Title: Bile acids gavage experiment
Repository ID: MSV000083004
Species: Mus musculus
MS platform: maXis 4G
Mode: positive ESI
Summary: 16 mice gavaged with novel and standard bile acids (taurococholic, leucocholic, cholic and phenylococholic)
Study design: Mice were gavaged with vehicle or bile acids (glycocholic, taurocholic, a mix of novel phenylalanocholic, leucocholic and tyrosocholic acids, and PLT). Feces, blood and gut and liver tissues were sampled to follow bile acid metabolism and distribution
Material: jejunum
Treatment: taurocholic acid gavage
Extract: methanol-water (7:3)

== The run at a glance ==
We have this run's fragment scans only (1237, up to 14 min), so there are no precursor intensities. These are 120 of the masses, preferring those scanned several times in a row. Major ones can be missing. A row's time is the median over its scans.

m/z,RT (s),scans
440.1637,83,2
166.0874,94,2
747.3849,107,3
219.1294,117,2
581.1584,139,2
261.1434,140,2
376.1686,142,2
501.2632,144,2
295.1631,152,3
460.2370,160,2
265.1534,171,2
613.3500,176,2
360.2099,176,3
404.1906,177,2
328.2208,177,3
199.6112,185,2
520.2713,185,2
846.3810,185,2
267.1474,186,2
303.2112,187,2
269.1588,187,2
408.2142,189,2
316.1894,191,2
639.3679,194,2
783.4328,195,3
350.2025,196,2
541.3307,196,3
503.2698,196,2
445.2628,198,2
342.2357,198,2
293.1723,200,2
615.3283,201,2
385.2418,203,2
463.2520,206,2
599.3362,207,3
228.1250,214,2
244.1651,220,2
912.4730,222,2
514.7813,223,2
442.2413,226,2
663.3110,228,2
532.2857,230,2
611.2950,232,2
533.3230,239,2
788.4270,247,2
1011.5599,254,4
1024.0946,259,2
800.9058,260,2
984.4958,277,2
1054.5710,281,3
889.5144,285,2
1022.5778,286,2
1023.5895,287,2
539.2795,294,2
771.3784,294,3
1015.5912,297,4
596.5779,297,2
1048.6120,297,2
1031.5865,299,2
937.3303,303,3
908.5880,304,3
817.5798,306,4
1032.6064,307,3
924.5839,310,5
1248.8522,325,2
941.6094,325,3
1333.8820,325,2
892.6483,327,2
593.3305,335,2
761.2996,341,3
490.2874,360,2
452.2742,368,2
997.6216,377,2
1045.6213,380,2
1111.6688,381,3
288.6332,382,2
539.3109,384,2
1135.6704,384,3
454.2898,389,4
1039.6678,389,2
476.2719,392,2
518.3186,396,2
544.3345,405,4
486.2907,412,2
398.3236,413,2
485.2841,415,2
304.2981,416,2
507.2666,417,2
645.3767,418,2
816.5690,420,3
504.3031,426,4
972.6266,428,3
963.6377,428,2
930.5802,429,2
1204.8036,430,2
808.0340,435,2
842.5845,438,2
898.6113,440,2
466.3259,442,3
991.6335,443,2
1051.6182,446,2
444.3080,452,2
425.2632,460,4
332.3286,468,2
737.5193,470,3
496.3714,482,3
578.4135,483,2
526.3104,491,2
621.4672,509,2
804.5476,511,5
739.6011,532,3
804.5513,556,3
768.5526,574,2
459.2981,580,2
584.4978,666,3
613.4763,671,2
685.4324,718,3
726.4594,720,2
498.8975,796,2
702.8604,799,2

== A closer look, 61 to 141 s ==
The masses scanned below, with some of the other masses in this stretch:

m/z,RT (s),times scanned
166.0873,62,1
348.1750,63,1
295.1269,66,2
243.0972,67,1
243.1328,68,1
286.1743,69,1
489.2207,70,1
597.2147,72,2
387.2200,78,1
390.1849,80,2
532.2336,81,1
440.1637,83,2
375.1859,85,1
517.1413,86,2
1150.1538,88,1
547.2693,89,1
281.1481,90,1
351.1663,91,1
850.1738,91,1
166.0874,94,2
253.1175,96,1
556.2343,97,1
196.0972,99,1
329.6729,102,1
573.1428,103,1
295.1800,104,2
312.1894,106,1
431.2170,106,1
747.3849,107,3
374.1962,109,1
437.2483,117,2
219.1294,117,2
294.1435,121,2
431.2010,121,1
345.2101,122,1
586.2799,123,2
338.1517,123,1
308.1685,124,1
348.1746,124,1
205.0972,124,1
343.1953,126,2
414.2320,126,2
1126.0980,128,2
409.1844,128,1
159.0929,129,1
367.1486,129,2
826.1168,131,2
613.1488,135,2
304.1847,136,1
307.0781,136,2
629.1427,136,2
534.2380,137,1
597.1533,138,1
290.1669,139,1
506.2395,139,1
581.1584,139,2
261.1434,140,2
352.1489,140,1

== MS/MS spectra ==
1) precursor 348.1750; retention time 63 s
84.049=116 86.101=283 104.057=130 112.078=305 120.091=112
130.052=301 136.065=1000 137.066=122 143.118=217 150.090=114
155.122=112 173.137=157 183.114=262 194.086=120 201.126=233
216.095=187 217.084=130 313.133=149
No confident formula. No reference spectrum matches.

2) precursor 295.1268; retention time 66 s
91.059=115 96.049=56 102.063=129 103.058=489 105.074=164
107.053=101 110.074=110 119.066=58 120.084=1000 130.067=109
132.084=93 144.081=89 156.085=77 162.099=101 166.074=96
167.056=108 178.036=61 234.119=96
The ion is C14H19N2O5+. Much of the strong signal is not assigned to this ion.

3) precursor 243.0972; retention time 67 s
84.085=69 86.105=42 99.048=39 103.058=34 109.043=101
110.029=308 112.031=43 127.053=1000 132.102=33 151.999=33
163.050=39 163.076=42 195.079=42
Ion formula probably C10H15N2O5+. This scan alone may not settle the call. Much of the strong signal is not assigned to this ion.

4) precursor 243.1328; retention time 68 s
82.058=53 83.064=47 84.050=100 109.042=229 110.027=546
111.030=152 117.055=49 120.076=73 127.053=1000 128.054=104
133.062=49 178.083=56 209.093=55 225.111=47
Ion formula probably C11H19N2O4+. Another ion of the same compound would help confirm this. Much of the strong signal is not assigned to this ion.

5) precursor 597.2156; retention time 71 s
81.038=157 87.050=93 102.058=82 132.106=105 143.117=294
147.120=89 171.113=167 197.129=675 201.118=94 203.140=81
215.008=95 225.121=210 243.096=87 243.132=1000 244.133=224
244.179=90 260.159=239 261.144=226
Fragments with one fitting formula: 171.113 C8H15N2O2+. No confident formula. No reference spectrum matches.

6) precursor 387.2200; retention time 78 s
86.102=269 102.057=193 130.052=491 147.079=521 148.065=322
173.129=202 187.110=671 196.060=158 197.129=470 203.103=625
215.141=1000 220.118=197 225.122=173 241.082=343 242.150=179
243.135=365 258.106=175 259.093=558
No confident formula. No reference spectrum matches.

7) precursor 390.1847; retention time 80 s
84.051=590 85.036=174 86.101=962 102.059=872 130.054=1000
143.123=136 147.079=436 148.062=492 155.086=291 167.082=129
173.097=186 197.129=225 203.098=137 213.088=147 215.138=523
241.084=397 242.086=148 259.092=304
Ion formula probably C16H28N3O8+.

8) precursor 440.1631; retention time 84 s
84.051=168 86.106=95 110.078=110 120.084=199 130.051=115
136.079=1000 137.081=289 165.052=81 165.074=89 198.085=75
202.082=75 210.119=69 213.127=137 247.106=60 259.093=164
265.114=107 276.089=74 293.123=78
Fragments with one fitting formula: 130.051 C5H8NO3+. No confident formula. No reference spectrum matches.

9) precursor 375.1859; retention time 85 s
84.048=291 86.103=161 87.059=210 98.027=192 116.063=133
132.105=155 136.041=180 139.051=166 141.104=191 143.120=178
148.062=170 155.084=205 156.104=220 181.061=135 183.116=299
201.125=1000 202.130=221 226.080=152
Ion formula probably C15H27N4O7+. This spectrum alone may not be enough to confirm it.

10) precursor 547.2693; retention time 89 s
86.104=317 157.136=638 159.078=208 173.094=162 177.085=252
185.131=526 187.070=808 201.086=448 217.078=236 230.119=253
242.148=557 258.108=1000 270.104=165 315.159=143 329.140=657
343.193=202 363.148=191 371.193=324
Ion formula probably C22H39N6O10+. Confidence 0.59.
Possible structures for C22H38N6O10 [M+H]+ (probability):
- CC(C)CC(N)C(=O)NC(C)C(=O)NCC(=O)NC(CCC(=O)O)C(=O)NCC(=O)NC(C(=O)O)C(C)O (in silico): 0.12
- something else: 0.88
Peak formulas, by exact mass:
- 159.078: C6H11N2O3+
- 173.094: C10H11N3+•
- 187.070: C5H9N5O3+•
- 201.086: C6H11N5O3+•
- 242.148: C9H18N6O2+•
- 343.193: C10H27N6O7+
- 363.148: C8H23N6O10+ (loss of C14H16)

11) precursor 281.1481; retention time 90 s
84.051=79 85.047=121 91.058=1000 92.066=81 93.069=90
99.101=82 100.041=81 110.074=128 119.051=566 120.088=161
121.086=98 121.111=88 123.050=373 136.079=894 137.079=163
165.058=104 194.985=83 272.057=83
Ion C14H21N2O4+, likely [M+H]+ of C14H20N2O4; structure open. Much of the strong signal is not assigned to this ion.

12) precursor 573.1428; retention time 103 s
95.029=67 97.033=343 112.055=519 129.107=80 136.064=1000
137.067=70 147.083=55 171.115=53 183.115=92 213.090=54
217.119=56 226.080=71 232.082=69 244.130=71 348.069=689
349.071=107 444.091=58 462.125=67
Ion C19H26N8O11P+, likely [M+H]+ of C19H25N8O11P; structure open. Confidence 0.97.
Possible structures for C19H25N8O11P [M+H]+ (probability):
- Nc1ccn(C2OC(COP(=O)(O)OC3C(O)C(CO)OC3n3cnc4c(N)ncnc43)C(O)C2O)c(=O)n1: 0.23
- CpA, Nc1ccn(C2OC(CO)C(OP(=O)(O)OCC3OC(n4cnc5c(N)ncnc54)C(O)C3O)C2O)c(=O)n1: 0.20
- Nc1ccn(C2OC(COP(=O)(O)OC3C(CO)OC(n4cnc5c(N)ncnc54)C3O)C(O)C2O)c(=O)n1: 0.14
- Nc1ccn(C2OC(CO)C(O)C2OP(=O)(O)OCC2OC(n3cnc4c(N)ncnc43)C(O)C2O)c(=O)n1: 0.05
- Nc1ccn(C2OC(CO)C(C(OP(=O)(O)O)C3OC(n4cnc5c(N)ncnc54)C(O)C3O)C2O)c(=O)n1: 0.03
- something else: 0.35
Peak formulas, by exact mass:
- 183.115: C7H20O3P+
- 217.119: C9H17N2O4+

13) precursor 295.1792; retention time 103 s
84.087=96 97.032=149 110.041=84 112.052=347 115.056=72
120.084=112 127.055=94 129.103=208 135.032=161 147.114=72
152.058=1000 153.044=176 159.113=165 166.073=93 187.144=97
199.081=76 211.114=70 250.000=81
Fragments with one fitting formula: 127.055 C10H7+. No confident formula. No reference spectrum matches.

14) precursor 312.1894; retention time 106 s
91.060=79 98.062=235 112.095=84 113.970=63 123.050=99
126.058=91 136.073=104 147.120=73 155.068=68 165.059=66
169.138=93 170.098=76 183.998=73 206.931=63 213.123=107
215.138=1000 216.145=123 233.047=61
Ion formula probably C15H26N3O4+. Confidence 0.59.
Possible structures for C15H25N3O4 [M+H]+ (probability):
- Pro-Pro-Val, CC(C)C(NC(=O)C1CCCN1C(=O)C1CCCN1)C(=O)O: 0.23
- CCC(NC(=O)C1CCCN1C(=O)C1CCCN1)C(=O)OC (in silico): 0.03
- something else: 0.74
Peak formulas, by exact mass:
- 213.123: C10H17N2O3+ (loss of C5H9NO)
- 215.138: C10H19N2O3+ (loss of C5H7NO)

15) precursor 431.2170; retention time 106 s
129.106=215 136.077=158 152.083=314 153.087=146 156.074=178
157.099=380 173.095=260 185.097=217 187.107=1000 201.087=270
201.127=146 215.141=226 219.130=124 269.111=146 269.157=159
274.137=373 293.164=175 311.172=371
Fragments with one fitting formula: 136.077 C8H10NO+. Commonly read as 136.077 (tyrosine immonium), though other structures fit. No confident formula. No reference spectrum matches.

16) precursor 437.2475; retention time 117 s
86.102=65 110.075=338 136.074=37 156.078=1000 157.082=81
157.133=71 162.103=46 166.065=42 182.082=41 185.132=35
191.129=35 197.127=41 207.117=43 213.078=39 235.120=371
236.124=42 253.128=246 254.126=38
Ion C20H33N6O5+, likely [M+H]+ of C20H32N6O5; structure open. Confidence 0.93. Likely class: Polypeptides.
Possible structures for C20H32N6O5 [M+H]+ (probability):
- CCC(C)C(NC(=O)C(C)N)C(=O)N1CCCC1C(=O)NC(Cc1cnc[nH]1)C(=O)O (in silico): 0.11
- CC(C)CC(NC(=O)C(C)N)C(=O)N1CCCC1C(=O)NC(Cc1cnc[nH]1)C(=O)O (in silico): 0.07
- something else: 0.82
Peak formulas, by exact mass:
- 156.078: C6H10N3O2+
- 162.103: C9H12N3+
- 166.065: C12H8N+
- 182.082: C9H12NO3+
- 207.117: C16H15+

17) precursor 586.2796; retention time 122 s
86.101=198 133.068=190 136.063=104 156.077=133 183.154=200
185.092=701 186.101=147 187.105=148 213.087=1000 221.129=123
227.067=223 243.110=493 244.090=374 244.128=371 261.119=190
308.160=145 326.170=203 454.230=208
Ion C24H40N7O10+, likely [M+H]+ of C24H39N7O10; structure open. Confidence 0.92. Likely class: Polypeptides.
Possible structures for C24H39N7O10 [M+H]+ (probability):
- CC(C)CC(NC(=O)C1CCCN1C(=O)C(N)CC(=O)O)C(=O)NC(CCC(N)=O)C(=O)NC(CC(N)=O)C(=O)O (in silico): 0.12
- something else: 0.88
Peak formulas, by exact mass:
- 136.063: C5H6N5+
- 156.077: C6H10N3O2+
- 185.092: C8H13N2O3+
- 213.087: C9H13N2O4+
- 221.129: C12H17N2O2+
- 261.119: C9H17N4O5+
- 454.230: C20H32N5O7+ (loss of C4H8N2O3)

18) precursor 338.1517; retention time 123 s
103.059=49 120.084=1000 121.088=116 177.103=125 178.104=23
Tentative formulas, best first: C16H24N3O3S+ 0.52. The first would be C16H23N3O3S as [M+H]+. Under C16H24N3O3S+: peaks explained: 177.103 C10H13N2O+, 120.084 C5H14NS+, 103.059 C5H11S+. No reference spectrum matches.

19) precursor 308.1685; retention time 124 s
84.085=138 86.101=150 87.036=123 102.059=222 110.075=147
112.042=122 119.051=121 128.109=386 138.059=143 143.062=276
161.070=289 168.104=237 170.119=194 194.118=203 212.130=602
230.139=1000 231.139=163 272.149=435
The ion is C13H26NO7+. This scan alone may not settle the call. Much of the strong signal is not assigned to this ion.

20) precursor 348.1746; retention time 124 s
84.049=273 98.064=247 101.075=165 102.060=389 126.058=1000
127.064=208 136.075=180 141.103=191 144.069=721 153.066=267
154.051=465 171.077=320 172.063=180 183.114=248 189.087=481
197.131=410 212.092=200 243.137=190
Ion formula probably C14H26N3O7+. This spectrum alone may not be enough to confirm it.

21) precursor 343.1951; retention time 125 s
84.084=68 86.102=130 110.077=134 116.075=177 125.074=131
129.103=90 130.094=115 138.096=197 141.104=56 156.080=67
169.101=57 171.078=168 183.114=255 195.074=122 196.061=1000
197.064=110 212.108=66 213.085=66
Ion formula probably C15H27N4O5+. This spectrum alone may not be enough to confirm it.

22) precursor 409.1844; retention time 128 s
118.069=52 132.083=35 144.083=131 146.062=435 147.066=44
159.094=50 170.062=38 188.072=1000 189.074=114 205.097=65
Ion C22H25N4O4+, likely [M+H]+ of C22H24N4O4; structure open. This scan alone may not settle the call. Confidence 0.81.
Peak formulas, by exact mass:
- 188.072: C11H10NO2+
- 205.097: C11H13N2O2+

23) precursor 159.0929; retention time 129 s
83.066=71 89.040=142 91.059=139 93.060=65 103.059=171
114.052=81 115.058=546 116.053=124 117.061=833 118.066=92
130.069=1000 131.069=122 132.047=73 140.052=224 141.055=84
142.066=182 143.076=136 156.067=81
Ion C10H11N2+, likely [M+H]+ of C10H10N2; structure open. Much of the strong signal is not assigned to this ion.

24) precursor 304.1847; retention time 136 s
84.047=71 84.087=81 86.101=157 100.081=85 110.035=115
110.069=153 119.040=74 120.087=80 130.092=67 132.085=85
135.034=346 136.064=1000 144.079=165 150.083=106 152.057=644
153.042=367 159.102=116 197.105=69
No confident formula. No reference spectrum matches.

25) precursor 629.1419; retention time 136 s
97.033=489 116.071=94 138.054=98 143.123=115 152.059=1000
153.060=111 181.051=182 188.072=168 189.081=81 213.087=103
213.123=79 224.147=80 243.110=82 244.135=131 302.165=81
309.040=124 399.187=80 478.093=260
Tentatively Nc1nc2c(ncn2C2OC(CO)C(OP(=O)(O)OC3C(CO)OC(n4cnc5c(=O)[nH]c(N)nc54)C3O)C2O)c(=O)[nH]1 or a related isomer (C20H25N10O12P, [M+H]+). Confidence 0.50. Likely class: Purine nucleotides.
Peak formulas, by exact mass:
- 116.071: C5H10NO2+
- 188.072: C11H10NO2+

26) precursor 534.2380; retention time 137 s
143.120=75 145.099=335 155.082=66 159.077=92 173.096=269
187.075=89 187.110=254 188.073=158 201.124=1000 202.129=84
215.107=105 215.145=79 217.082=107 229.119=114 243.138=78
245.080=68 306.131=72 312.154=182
Fragments with one fitting formula: 155.082 C7H11N2O2+. No confident formula. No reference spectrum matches.

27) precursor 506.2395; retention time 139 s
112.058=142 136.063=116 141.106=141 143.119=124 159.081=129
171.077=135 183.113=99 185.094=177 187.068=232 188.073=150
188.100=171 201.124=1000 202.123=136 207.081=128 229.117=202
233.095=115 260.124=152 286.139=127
Fragments with one fitting formula: 171.077 C7H11N2O3+. No confident formula. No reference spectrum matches.

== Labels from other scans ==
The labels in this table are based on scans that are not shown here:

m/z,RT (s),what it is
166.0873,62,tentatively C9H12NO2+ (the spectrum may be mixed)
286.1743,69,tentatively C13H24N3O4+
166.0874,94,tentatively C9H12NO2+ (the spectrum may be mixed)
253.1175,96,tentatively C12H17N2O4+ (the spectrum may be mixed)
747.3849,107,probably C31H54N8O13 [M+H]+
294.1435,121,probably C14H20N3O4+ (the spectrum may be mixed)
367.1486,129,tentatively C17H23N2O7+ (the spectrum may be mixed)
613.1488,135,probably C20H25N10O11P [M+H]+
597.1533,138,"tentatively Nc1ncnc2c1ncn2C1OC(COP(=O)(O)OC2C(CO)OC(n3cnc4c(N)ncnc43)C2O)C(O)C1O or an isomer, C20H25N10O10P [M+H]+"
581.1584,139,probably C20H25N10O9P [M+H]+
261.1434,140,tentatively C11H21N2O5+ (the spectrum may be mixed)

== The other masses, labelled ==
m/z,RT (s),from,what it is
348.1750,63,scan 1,unknown
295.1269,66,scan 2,probably C14H19N2O5+ (the spectrum may be mixed)
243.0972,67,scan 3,tentatively C10H15N2O5+ (the spectrum may be mixed)
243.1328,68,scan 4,tentatively C11H19N2O4+ (the spectrum may be mixed)
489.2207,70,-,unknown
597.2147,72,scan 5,unknown
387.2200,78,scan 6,unknown
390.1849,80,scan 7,tentatively C16H28N3O8+
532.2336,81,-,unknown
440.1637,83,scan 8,unknown
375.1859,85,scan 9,tentatively C15H27N4O7+
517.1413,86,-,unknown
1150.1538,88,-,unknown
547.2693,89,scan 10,tentatively C22H39N6O10+
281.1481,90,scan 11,probably C14H20N2O4 [M+H]+ (the spectrum may be mixed)
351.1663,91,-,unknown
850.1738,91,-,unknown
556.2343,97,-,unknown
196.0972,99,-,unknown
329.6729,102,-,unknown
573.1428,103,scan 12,probably C19H25N8O11P [M+H]+
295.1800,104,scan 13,unknown
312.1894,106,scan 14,tentatively C15H26N3O4+
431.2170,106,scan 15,unknown
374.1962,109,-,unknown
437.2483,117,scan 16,probably C20H32N6O5 [M+H]+
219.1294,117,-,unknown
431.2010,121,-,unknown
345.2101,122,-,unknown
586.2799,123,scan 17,probably C24H39N7O10 [M+H]+
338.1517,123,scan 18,unknown
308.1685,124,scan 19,probably C13H26NO7+ (the spectrum may be mixed)
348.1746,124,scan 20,tentatively C14H26N3O7+
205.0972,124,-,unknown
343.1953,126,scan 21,tentatively C15H27N4O5+
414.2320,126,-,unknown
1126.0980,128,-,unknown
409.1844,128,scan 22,probably C22H24N4O4 [M+H]+
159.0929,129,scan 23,probably C10H10N2 [M+H]+ (the spectrum may be mixed)
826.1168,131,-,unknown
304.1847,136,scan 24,unknown
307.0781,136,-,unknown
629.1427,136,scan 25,"tentatively Nc1nc2c(ncn2C2OC(CO)C(OP(=O)(O)OC3C(CO)OC(n4cnc5c(=O)[nH]c(N)nc54)C3O)C2O)c(=O)[nH]1 or an isomer, C20H25N10O12P [M+H]+"
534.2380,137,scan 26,unknown
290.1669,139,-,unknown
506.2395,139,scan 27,unknown
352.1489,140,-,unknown